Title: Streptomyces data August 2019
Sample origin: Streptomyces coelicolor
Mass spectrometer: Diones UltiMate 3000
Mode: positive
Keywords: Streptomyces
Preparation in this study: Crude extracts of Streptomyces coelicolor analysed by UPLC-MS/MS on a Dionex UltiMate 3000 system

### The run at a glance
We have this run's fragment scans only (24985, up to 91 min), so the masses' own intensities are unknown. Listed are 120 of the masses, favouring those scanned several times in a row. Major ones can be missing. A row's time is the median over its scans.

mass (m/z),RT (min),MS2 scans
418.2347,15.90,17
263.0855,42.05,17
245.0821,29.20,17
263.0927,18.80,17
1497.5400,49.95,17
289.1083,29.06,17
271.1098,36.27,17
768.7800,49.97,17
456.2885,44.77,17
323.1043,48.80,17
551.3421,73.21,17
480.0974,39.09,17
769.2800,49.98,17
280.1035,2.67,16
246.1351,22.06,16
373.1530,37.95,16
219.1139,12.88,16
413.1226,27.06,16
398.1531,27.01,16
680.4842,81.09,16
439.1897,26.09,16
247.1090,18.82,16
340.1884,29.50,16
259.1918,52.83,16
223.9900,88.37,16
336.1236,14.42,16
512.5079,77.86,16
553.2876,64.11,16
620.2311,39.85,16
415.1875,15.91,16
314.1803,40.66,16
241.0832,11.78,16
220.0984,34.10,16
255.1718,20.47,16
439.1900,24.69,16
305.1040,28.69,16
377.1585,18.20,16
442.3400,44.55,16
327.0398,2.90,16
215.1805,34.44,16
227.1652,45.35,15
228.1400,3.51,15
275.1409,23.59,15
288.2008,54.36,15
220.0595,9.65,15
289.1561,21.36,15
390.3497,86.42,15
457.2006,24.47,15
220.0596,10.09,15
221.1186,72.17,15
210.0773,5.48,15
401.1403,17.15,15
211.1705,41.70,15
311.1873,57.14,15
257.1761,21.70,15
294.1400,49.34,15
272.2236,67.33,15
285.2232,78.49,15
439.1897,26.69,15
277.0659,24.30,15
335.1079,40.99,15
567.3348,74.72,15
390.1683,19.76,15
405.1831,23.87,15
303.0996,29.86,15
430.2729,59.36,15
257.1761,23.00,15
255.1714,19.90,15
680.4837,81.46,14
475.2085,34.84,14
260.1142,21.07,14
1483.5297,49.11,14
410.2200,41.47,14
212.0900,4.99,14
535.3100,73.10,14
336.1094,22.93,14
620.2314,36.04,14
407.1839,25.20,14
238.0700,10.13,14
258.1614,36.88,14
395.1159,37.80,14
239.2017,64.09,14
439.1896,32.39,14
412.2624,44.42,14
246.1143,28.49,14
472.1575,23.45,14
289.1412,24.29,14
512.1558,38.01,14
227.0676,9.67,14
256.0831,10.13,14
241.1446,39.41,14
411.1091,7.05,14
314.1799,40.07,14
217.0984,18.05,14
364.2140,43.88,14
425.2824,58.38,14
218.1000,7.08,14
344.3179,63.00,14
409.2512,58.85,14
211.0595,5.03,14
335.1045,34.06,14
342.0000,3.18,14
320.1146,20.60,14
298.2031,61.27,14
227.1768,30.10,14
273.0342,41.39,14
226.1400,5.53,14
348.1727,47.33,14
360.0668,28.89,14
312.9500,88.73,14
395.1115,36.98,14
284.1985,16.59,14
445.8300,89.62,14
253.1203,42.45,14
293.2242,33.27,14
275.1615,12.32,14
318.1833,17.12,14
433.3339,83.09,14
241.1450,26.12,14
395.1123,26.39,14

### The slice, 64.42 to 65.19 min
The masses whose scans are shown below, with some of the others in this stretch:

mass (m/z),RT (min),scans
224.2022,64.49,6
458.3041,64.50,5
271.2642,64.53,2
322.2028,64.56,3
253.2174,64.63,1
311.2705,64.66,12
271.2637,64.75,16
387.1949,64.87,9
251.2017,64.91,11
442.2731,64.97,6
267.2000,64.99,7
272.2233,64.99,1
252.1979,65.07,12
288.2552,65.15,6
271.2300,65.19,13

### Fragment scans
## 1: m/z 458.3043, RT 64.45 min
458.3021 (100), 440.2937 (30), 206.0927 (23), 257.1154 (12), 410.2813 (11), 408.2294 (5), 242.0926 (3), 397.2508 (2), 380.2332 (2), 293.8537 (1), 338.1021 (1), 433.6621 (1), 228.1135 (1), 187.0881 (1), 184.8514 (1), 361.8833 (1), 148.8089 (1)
Composition C26H40N3O4+; not identified further.
Assigned peaks: m/z 187.0881 C11H11N2O+; m/z 206.0927 C10H12N3O2+; m/z 228.1135 C13H14N3O+; m/z 242.0926 C13H12N3O2+; m/z 257.1154 C14H15N3O2+•; m/z 380.2332 C23H30N3O2+; m/z 397.2508 C24H33N2O3+; m/z 410.2813 C25H36N3O2+; m/z 440.2937 C26H38N3O3+; m/z 458.3021 precursor

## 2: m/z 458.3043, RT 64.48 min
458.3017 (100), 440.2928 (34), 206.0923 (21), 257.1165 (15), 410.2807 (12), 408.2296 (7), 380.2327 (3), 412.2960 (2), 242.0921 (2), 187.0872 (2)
Best ion formula, uncertain: C26H40N3O4+.
Assigned peaks: m/z 187.0872 C11H11N2O+; m/z 206.0923 C10H12N3O2+; m/z 242.0921 C13H12N3O2+; m/z 380.2327 C23H30N3O2+; m/z 410.2807 C25H36N3O2+; m/z 412.2960 C25H38N3O2+; m/z 440.2928 C26H38N3O3+; m/z 458.3017 precursor

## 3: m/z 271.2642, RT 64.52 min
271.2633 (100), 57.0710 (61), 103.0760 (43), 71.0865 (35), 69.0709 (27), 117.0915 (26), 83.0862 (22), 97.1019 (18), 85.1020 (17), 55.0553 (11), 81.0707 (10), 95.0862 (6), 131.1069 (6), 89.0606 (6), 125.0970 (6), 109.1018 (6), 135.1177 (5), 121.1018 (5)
C17H35O2+; most likely C17H34O2 as [M+H]+. No structure assigned. Class: Fatty Acyls.
Assigned peaks: m/z 55.0553 C4H7+; m/z 57.0710 C4H9+; m/z 69.0709 C5H9+; m/z 71.0865 C5H11+; m/z 81.0707 C6H9+; m/z 83.0862 C6H11+; m/z 85.1020 C6H13+; m/z 95.0862 C7H11+; m/z 97.1019 C7H13+; m/z 103.0760 C5H11O2+; m/z 109.1018 C8H13+; m/z 117.0915 C6H13O2+; m/z 121.1018 C9H13+; m/z 125.0970 C8H13O+; m/z 131.1069 C7H15O2+; m/z 135.1177 C10H15+; m/z 271.2633 precursor
Chance of each structure for C17H34O2 [M+H]+: Methyl hexadecanoate, CCCCCCCCCCCCCCCC(=O)OC: 38%; other: 62%

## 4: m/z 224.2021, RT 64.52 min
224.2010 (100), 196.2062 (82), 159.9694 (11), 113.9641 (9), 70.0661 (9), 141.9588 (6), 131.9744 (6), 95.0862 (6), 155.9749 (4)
Best ion formula, uncertain: C14H26NO+. May be an in-source fragment.
Assigned peaks: m/z 70.0661 C4H8N+; m/z 95.0862 C7H11+; m/z 196.2062 C13H26N+; m/z 224.2010 precursor

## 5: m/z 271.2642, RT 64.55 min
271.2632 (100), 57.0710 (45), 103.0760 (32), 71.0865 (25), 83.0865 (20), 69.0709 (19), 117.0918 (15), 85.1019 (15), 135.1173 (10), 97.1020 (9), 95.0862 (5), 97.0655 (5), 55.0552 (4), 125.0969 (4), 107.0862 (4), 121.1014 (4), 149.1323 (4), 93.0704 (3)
C17H35O2+; most likely C17H34O2 as [M+H]+. No structure assigned. Class: Fatty Acyls.
Assigned peaks: m/z 55.0552 C4H7+; m/z 57.0710 C4H9+; m/z 69.0709 C5H9+; m/z 71.0865 C5H11+; m/z 83.0865 C6H11+; m/z 85.1019 C6H13+; m/z 93.0704 C7H9+; m/z 95.0862 C7H11+; m/z 97.0655 C6H9O+; m/z 97.1020 C7H13+; m/z 103.0760 C5H11O2+; m/z 107.0862 C8H11+; m/z 117.0918 C6H13O2+; m/z 121.1014 C9H13+; m/z 125.0969 C8H13O+; m/z 135.1173 C10H15+; m/z 149.1323 C11H17+; m/z 271.2632 precursor
Chance of each structure for C17H34O2 [M+H]+: Methyl hexadecanoate, CCCCCCCCCCCCCCCC(=O)OC: 38%; other: 62%

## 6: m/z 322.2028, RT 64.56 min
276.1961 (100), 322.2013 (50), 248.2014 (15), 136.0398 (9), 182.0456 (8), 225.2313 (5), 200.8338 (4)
C18H28NO4+; most likely C18H27NO4 as [M+H]+. No structure assigned.
Assigned peaks: m/z 136.0398 C7H6NO2+; m/z 182.0456 C8H8NO4+; m/z 248.2014 C16H26NO+; m/z 276.1961 C17H26NO2+; m/z 322.2013 precursor

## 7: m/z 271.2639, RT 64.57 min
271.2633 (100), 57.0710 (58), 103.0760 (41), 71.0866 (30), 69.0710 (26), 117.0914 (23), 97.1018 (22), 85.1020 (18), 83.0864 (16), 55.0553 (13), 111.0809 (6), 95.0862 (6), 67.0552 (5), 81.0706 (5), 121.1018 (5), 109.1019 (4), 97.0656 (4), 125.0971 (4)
C17H35O2+; most likely C17H34O2 as [M+H]+. No structure assigned. Class: Fatty Acyls.
Assigned peaks: m/z 55.0553 C4H7+; m/z 57.0710 C4H9+; m/z 67.0552 C5H7+; m/z 69.0710 C5H9+; m/z 71.0866 C5H11+; m/z 81.0706 C6H9+; m/z 83.0864 C6H11+; m/z 85.1020 C6H13+; m/z 95.0862 C7H11+; m/z 97.0656 C6H9O+; m/z 97.1018 C7H13+; m/z 103.0760 C5H11O2+; m/z 109.1019 C8H13+; m/z 111.0809 C7H11O+; m/z 117.0914 C6H13O2+; m/z 121.1018 C9H13+; m/z 125.0971 C8H13O+; m/z 271.2633 precursor
Chance of each structure for C17H34O2 [M+H]+: Methyl hexadecanoate, CCCCCCCCCCCCCCCC(=O)OC: 38%; other: 62%

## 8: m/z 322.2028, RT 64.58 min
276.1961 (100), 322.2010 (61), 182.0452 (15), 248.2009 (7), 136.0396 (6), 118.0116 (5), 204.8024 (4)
C18H28NO4+; most likely C18H27NO4 as [M+H]+. No structure assigned.
Assigned peaks: m/z 136.0396 C7H6NO2+; m/z 182.0452 C8H8NO4+; m/z 248.2009 C16H26NO+; m/z 276.1961 C17H26NO2+; m/z 322.2010 precursor

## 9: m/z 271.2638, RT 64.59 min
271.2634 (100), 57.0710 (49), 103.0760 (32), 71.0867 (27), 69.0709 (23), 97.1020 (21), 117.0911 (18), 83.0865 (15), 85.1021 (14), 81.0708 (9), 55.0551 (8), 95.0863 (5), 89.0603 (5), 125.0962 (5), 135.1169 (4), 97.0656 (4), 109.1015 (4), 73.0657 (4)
C17H35O2+; most likely C17H34O2 as [M+H]+. No structure assigned. Class: Fatty Acyls.
Assigned peaks: m/z 55.0551 C4H7+; m/z 57.0710 C4H9+; m/z 69.0709 C5H9+; m/z 71.0867 C5H11+; m/z 73.0657 C4H9O+; m/z 81.0708 C6H9+; m/z 83.0865 C6H11+; m/z 85.1021 C6H13+; m/z 95.0863 C7H11+; m/z 97.0656 C6H9O+; m/z 97.1020 C7H13+; m/z 103.0760 C5H11O2+; m/z 109.1015 C8H13+; m/z 117.0911 C6H13O2+; m/z 125.0962 C8H13O+; m/z 135.1169 C10H15+; m/z 271.2634 precursor
Chance of each structure for C17H34O2 [M+H]+: Methyl hexadecanoate, CCCCCCCCCCCCCCCC(=O)OC: 38%; other: 62%

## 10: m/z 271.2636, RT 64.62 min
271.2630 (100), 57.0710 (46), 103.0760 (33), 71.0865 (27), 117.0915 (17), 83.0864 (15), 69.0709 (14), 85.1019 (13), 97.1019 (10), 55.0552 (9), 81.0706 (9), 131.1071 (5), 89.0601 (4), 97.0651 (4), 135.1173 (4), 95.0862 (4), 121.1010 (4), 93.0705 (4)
C17H35O2+; most likely C17H34O2 as [M+H]+. No structure assigned. Class: Fatty Acyls.
Assigned peaks: m/z 55.0552 C4H7+; m/z 57.0710 C4H9+; m/z 69.0709 C5H9+; m/z 71.0865 C5H11+; m/z 81.0706 C6H9+; m/z 83.0864 C6H11+; m/z 85.1019 C6H13+; m/z 93.0705 C7H9+; m/z 95.0862 C7H11+; m/z 97.0651 C6H9O+; m/z 97.1019 C7H13+; m/z 103.0760 C5H11O2+; m/z 117.0915 C6H13O2+; m/z 121.1010 C9H13+; m/z 131.1071 C7H15O2+; m/z 135.1173 C10H15+; m/z 271.2630 precursor
Chance of each structure for C17H34O2 [M+H]+: Methyl hexadecanoate, CCCCCCCCCCCCCCCC(=O)OC: 38%; other: 62%

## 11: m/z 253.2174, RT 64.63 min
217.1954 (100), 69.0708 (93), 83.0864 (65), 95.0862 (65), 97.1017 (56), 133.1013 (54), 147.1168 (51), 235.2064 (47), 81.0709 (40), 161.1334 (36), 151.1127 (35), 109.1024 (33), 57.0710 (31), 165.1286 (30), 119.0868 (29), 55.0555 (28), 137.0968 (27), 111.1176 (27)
Composition C16H29O2+; not identified further. Class: Fatty Acyls.
Assigned peaks: m/z 69.0708 C5H9+; m/z 81.0709 C6H9+; m/z 83.0864 C6H11+; m/z 95.0862 C7H11+; m/z 97.1017 C7H13+; m/z 109.1024 C8H13+; m/z 111.1176 C8H15+; m/z 119.0868 C9H11+; m/z 133.1013 C10H13+; m/z 137.0968 C9H13O+; m/z 151.1127 C10H15O+; m/z 165.1286 C11H17O+; m/z 217.1954 C16H25+; m/z 235.2064 C16H27O+

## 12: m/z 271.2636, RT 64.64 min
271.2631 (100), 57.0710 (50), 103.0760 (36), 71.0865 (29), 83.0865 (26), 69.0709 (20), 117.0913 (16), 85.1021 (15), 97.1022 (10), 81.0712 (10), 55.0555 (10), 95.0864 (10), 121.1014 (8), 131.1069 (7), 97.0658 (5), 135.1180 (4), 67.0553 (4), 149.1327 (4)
C17H35O2+; most likely C17H34O2 as [M+H]+. No structure assigned. Class: Fatty Acyls.
Assigned peaks: m/z 57.0710 C4H9+; m/z 67.0553 C5H7+; m/z 69.0709 C5H9+; m/z 71.0865 C5H11+; m/z 83.0865 C6H11+; m/z 85.1021 C6H13+; m/z 95.0864 C7H11+; m/z 97.0658 C6H9O+; m/z 97.1022 C7H13+; m/z 103.0760 C5H11O2+; m/z 117.0913 C6H13O2+; m/z 121.1014 C9H13+; m/z 131.1069 C7H15O2+; m/z 135.1180 C10H15+; m/z 149.1327 C11H17+; m/z 271.2631 precursor
Chance of each structure for C17H34O2 [M+H]+: Methyl hexadecanoate, CCCCCCCCCCCCCCCC(=O)OC: 38%; other: 62%

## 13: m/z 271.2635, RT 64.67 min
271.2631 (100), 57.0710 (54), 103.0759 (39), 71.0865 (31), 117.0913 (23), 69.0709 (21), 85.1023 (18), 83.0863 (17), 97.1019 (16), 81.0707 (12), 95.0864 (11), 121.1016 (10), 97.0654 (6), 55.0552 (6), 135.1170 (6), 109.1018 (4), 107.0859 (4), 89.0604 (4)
C17H35O2+; most likely C17H34O2 as [M+H]+. No structure assigned. Class: Fatty Acyls.
Assigned peaks: m/z 55.0552 C4H7+; m/z 57.0710 C4H9+; m/z 69.0709 C5H9+; m/z 71.0865 C5H11+; m/z 81.0707 C6H9+; m/z 83.0863 C6H11+; m/z 85.1023 C6H13+; m/z 95.0864 C7H11+; m/z 97.0654 C6H9O+; m/z 97.1019 C7H13+; m/z 103.0759 C5H11O2+; m/z 107.0859 C8H11+; m/z 109.1018 C8H13+; m/z 117.0913 C6H13O2+; m/z 121.1016 C9H13+; m/z 135.1170 C10H15+; m/z 271.2631 precursor
Chance of each structure for C17H34O2 [M+H]+: Methyl hexadecanoate, CCCCCCCCCCCCCCCC(=O)OC: 38%; other: 62%

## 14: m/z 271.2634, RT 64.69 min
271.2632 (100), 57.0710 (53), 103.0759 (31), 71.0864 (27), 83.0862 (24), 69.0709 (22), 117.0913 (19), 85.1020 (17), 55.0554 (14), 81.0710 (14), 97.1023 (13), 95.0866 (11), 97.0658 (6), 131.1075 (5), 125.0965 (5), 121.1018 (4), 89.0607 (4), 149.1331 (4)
C17H35O2+; most likely C17H34O2 as [M+H]+. No structure assigned. Class: Fatty Acyls.
Assigned peaks: m/z 57.0710 C4H9+; m/z 69.0709 C5H9+; m/z 71.0864 C5H11+; m/z 81.0710 C6H9+; m/z 83.0862 C6H11+; m/z 85.1020 C6H13+; m/z 95.0866 C7H11+; m/z 97.0658 C6H9O+; m/z 97.1023 C7H13+; m/z 103.0759 C5H11O2+; m/z 117.0913 C6H13O2+; m/z 121.1018 C9H13+; m/z 125.0965 C8H13O+; m/z 131.1075 C7H15O2+; m/z 149.1331 C11H17+; m/z 271.2632 precursor
Chance of each structure for C17H34O2 [M+H]+: Methyl hexadecanoate, CCCCCCCCCCCCCCCC(=O)OC: 38%; other: 62%

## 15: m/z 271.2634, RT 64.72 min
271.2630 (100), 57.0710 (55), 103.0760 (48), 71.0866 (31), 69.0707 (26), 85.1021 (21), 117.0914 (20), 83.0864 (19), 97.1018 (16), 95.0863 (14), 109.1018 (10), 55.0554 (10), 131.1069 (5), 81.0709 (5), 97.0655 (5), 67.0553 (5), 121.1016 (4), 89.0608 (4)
C17H35O2+; most likely C17H34O2 as [M+H]+. No structure assigned. Class: Fatty Acyls.
Assigned peaks: m/z 57.0710 C4H9+; m/z 67.0553 C5H7+; m/z 69.0707 C5H9+; m/z 71.0866 C5H11+; m/z 81.0709 C6H9+; m/z 83.0864 C6H11+; m/z 85.1021 C6H13+; m/z 95.0863 C7H11+; m/z 97.0655 C6H9O+; m/z 97.1018 C7H13+; m/z 103.0760 C5H11O2+; m/z 109.1018 C8H13+; m/z 117.0914 C6H13O2+; m/z 121.1016 C9H13+; m/z 131.1069 C7H15O2+; m/z 271.2630 precursor
Chance of each structure for C17H34O2 [M+H]+: Methyl hexadecanoate, CCCCCCCCCCCCCCCC(=O)OC: 38%; other: 62%

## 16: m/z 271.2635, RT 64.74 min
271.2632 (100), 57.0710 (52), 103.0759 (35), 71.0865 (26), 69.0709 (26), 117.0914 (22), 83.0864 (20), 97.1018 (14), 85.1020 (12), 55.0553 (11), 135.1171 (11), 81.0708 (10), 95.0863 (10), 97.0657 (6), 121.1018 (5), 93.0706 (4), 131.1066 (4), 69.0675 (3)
C17H35O2+; most likely C17H34O2 as [M+H]+. No structure assigned. Class: Fatty Acyls.
Assigned peaks: m/z 55.0553 C4H7+; m/z 57.0710 C4H9+; m/z 69.0709 C5H9+; m/z 71.0865 C5H11+; m/z 81.0708 C6H9+; m/z 83.0864 C6H11+; m/z 85.1020 C6H13+; m/z 93.0706 C7H9+; m/z 95.0863 C7H11+; m/z 97.0657 C6H9O+; m/z 97.1018 C7H13+; m/z 103.0759 C5H11O2+; m/z 117.0914 C6H13O2+; m/z 121.1018 C9H13+; m/z 131.1066 C7H15O2+; m/z 135.1171 C10H15+; m/z 271.2632 precursor
Chance of each structure for C17H34O2 [M+H]+: Methyl hexadecanoate, CCCCCCCCCCCCCCCC(=O)OC: 37%; other: 63%

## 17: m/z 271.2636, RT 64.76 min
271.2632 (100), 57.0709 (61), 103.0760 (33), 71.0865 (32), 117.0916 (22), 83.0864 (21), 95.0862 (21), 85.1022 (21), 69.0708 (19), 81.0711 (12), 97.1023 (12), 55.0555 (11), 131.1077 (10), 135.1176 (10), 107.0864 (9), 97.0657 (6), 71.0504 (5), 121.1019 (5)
C17H35O2+; most likely C17H34O2 as [M+H]+. No structure assigned. Class: Fatty Acyls.
Assigned peaks: m/z 57.0709 C4H9+; m/z 69.0708 C5H9+; m/z 71.0865 C5H11+; m/z 81.0711 C6H9+; m/z 83.0864 C6H11+; m/z 85.1022 C6H13+; m/z 95.0862 C7H11+; m/z 97.0657 C6H9O+; m/z 97.1023 C7H13+; m/z 103.0760 C5H11O2+; m/z 107.0864 C8H11+; m/z 117.0916 C6H13O2+; m/z 121.1019 C9H13+; m/z 131.1077 C7H15O2+; m/z 135.1176 C10H15+; m/z 271.2632 precursor
Chance of each structure for C17H34O2 [M+H]+: Methyl hexadecanoate, CCCCCCCCCCCCCCCC(=O)OC: 38%; other: 62%

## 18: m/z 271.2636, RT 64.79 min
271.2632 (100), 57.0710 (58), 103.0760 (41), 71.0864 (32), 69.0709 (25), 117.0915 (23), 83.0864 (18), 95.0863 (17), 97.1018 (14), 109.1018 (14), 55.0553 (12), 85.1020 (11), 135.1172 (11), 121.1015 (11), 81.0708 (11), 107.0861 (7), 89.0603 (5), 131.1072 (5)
C17H35O2+; most likely C17H34O2 as [M+H]+. No structure assigned. Class: Fatty Acyls.
Assigned peaks: m/z 55.0553 C4H7+; m/z 57.0710 C4H9+; m/z 69.0709 C5H9+; m/z 71.0864 C5H11+; m/z 81.0708 C6H9+; m/z 83.0864 C6H11+; m/z 85.1020 C6H13+; m/z 95.0863 C7H11+; m/z 97.1018 C7H13+; m/z 103.0760 C5H11O2+; m/z 107.0861 C8H11+; m/z 109.1018 C8H13+; m/z 117.0915 C6H13O2+; m/z 121.1015 C9H13+; m/z 131.1072 C7H15O2+; m/z 135.1172 C10H15+; m/z 271.2632 precursor
Chance of each structure for C17H34O2 [M+H]+: Methyl hexadecanoate, CCCCCCCCCCCCCCCC(=O)OC: 38%; other: 62%

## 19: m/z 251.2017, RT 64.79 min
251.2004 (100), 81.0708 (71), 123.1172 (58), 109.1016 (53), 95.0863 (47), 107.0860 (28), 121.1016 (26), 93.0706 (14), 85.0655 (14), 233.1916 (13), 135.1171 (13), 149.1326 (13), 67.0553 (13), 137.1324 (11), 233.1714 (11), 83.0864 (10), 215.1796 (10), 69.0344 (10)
Composition C16H27O2+; not identified further. Class: Fatty Acyls.
Assigned peaks: m/z 67.0553 C5H7+; m/z 69.0344 C4H5O+; m/z 81.0708 C6H9+; m/z 83.0864 C6H11+; m/z 85.0655 C5H9O+; m/z 93.0706 C7H9+; m/z 95.0863 C7H11+; m/z 107.0860 C8H11+; m/z 109.1016 C8H13+; m/z 121.1016 C9H13+; m/z 123.1172 C9H15+; m/z 135.1171 C10H15+; m/z 137.1324 C10H17+; m/z 149.1326 C11H17+; m/z 215.1796 C16H23+; m/z 233.1916 C16H25O+; m/z 251.2004 precursor

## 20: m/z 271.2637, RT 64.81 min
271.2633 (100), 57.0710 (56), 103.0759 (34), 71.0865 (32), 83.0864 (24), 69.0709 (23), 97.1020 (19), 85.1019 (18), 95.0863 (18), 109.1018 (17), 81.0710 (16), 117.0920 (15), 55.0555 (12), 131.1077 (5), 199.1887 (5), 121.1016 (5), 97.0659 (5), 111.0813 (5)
C17H35O2+; most likely C17H34O2 as [M+H]+. No structure assigned. Class: Fatty Acyls.
Assigned peaks: m/z 57.0710 C4H9+; m/z 69.0709 C5H9+; m/z 71.0865 C5H11+; m/z 81.0710 C6H9+; m/z 83.0864 C6H11+; m/z 85.1019 C6H13+; m/z 95.0863 C7H11+; m/z 97.0659 C6H9O+; m/z 97.1020 C7H13+; m/z 103.0759 C5H11O2+; m/z 109.1018 C8H13+; m/z 111.0813 C7H11O+; m/z 117.0920 C6H13O2+; m/z 121.1016 C9H13+; m/z 131.1077 C7H15O2+; m/z 271.2633 precursor
Chance of each structure for C17H34O2 [M+H]+: Methyl hexadecanoate, CCCCCCCCCCCCCCCC(=O)OC: 38%; other: 62%

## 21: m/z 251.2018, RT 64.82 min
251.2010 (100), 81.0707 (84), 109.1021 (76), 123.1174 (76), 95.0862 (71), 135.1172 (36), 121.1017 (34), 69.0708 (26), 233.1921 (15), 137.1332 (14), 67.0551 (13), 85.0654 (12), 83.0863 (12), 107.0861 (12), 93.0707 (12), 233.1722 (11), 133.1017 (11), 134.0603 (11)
Composition C16H27O2+; not identified further. Class: Fatty Acyls.
Assigned peaks: m/z 67.0551 C5H7+; m/z 69.0708 C5H9+; m/z 81.0707 C6H9+; m/z 83.0863 C6H11+; m/z 85.0654 C5H9O+; m/z 93.0707 C7H9+; m/z 95.0862 C7H11+; m/z 107.0861 C8H11+; m/z 109.1021 C8H13+; m/z 121.1017 C9H13+; m/z 123.1174 C9H15+; m/z 133.1017 C10H13+; m/z 135.1172 C10H15+; m/z 137.1332 C10H17+; m/z 251.2010 precursor

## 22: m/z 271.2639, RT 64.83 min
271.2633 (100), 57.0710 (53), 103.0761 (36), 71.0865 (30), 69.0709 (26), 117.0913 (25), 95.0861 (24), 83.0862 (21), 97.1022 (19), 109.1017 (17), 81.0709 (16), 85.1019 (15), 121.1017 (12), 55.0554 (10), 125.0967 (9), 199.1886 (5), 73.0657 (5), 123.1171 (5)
C17H35O2+; most likely C17H34O2 as [M+H]+. No structure assigned. Class: Fatty Acyls.
Assigned peaks: m/z 55.0554 C4H7+; m/z 57.0710 C4H9+; m/z 69.0709 C5H9+; m/z 71.0865 C5H11+; m/z 73.0657 C4H9O+; m/z 81.0709 C6H9+; m/z 83.0862 C6H11+; m/z 85.1019 C6H13+; m/z 95.0861 C7H11+; m/z 97.1022 C7H13+; m/z 103.0761 C5H11O2+; m/z 109.1017 C8H13+; m/z 117.0913 C6H13O2+; m/z 121.1017 C9H13+; m/z 123.1171 C9H15+; m/z 125.0967 C8H13O+; m/z 271.2633 precursor
Chance of each structure for C17H34O2 [M+H]+: Methyl hexadecanoate, CCCCCCCCCCCCCCCC(=O)OC: 38%; other: 62%

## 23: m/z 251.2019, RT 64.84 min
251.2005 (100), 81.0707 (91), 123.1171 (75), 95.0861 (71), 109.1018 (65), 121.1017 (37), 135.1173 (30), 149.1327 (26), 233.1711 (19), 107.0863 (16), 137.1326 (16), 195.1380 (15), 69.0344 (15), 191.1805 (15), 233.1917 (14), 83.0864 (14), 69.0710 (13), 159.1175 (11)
Composition C16H27O2+; not identified further. Class: Fatty Acyls.
Assigned peaks: m/z 69.0344 C4H5O+; m/z 69.0710 C5H9+; m/z 81.0707 C6H9+; m/z 83.0864 C6H11+; m/z 95.0861 C7H11+; m/z 107.0863 C8H11+; m/z 109.1018 C8H13+; m/z 121.1017 C9H13+; m/z 123.1171 C9H15+; m/z 135.1173 C10H15+; m/z 137.1326 C10H17+; m/z 149.1327 C11H17+; m/z 191.1805 C14H23+; m/z 195.1380 C12H19O2+; m/z 233.1917 C16H25O+; m/z 251.2005 precursor

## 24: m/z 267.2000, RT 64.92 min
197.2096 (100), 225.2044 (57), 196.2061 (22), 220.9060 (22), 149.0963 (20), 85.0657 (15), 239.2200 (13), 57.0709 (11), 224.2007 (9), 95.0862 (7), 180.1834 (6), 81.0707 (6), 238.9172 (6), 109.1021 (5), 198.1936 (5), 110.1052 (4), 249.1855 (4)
Low-mass fragments fit 57.0709 C4H9+.

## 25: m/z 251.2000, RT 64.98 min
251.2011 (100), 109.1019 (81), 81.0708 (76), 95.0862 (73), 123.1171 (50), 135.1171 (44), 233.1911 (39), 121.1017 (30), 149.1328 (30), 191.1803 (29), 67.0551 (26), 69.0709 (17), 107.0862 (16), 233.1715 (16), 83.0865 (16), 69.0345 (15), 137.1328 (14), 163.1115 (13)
Composition C16H27O2+; not identified further. Class: Fatty Acyls.
Assigned peaks: m/z 67.0551 C5H7+; m/z 69.0345 C4H5O+; m/z 69.0709 C5H9+; m/z 81.0708 C6H9+; m/z 83.0865 C6H11+; m/z 95.0862 C7H11+; m/z 107.0862 C8H11+; m/z 109.1019 C8H13+; m/z 121.1017 C9H13+; m/z 123.1171 C9H15+; m/z 135.1171 C10H15+; m/z 137.1328 C10H17+; m/z 149.1328 C11H17+; m/z 163.1115 C11H15O+; m/z 191.1803 C14H23+; m/z 233.1911 C16H25O+; m/z 251.2011 precursor

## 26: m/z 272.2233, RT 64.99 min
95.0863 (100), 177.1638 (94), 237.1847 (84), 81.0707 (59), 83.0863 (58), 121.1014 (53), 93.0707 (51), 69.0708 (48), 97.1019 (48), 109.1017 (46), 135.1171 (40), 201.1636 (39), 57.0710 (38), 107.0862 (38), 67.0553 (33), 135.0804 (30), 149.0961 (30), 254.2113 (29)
Composition C15H30NO3+; not identified further.
Assigned peaks: m/z 57.0710 C4H9+; m/z 67.0553 C5H7+; m/z 69.0708 C5H9+; m/z 81.0707 C6H9+; m/z 83.0863 C6H11+; m/z 93.0707 C7H9+; m/z 95.0863 C7H11+; m/z 97.1019 C7H13+; m/z 107.0862 C8H11+; m/z 109.1017 C8H13+; m/z 121.1014 C9H13+; m/z 135.0804 C9H11O+; m/z 135.1171 C10H15+; m/z 149.0961 C10H13O+; m/z 177.1638 C13H21+; m/z 201.1636 C15H21+; m/z 237.1847 C15H25O2+; m/z 254.2113 C15H28NO2+

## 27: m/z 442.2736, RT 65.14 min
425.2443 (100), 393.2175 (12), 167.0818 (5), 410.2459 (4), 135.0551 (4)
Composition C25H36N3O4+; not identified further.
Assigned peaks: m/z 135.0551 C7H7N2O+; m/z 167.0818 C8H11N2O2+; m/z 393.2175 C24H29N2O3+; m/z 410.2459 C24H32N3O3+; m/z 425.2443 C25H33N2O4+

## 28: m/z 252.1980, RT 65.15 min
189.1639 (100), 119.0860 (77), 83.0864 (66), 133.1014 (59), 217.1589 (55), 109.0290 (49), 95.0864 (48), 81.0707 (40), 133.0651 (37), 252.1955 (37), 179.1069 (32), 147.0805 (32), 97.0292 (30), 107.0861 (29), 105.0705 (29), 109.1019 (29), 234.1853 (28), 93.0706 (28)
Composition C15H26NO2+; not identified further.
Assigned peaks: m/z 81.0707 C6H9+; m/z 83.0864 C6H11+; m/z 93.0706 C7H9+; m/z 95.0864 C7H11+; m/z 97.0292 C5H5O2+; m/z 105.0705 C8H9+; m/z 107.0861 C8H11+; m/z 109.0290 C6H5O2+; m/z 109.1019 C8H13+; m/z 119.0860 C9H11+; m/z 133.0651 C9H9O+; m/z 133.1014 C10H13+; m/z 179.1069 C11H15O2+; m/z 189.1639 C14H21+; m/z 217.1589 C15H21O+; m/z 234.1853 C15H24NO+; m/z 252.1955 precursor

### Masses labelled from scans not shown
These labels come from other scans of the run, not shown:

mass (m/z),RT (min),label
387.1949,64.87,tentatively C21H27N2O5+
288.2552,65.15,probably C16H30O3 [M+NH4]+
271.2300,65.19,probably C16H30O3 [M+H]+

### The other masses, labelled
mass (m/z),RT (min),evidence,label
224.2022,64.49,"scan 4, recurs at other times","tentatively C14H26NO+ (perhaps background, or a peak's tail)"
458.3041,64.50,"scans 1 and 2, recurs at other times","C26H40N3O4+ (perhaps background, or a peak's tail)"
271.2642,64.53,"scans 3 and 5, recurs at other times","probably C17H34O2 [M+H]+ (perhaps background, or a peak's tail)"
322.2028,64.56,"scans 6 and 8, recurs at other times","probably C18H27NO4 [M+H]+ (perhaps background, or a peak's tail)"
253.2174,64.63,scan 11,C16H29O2+
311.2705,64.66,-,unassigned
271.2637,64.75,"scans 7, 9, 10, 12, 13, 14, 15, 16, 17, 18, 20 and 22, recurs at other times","probably C17H34O2 [M+H]+ (perhaps background, or a peak's tail)"
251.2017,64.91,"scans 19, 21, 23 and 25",C16H27O2+
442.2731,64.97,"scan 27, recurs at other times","C25H36N3O4+ (perhaps background, or a peak's tail)"
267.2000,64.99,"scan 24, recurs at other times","unassigned (perhaps background, or a peak's tail)"
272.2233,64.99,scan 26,C15H30NO3+
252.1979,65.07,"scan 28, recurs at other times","C15H26NO2+ (perhaps background, or a peak's tail)"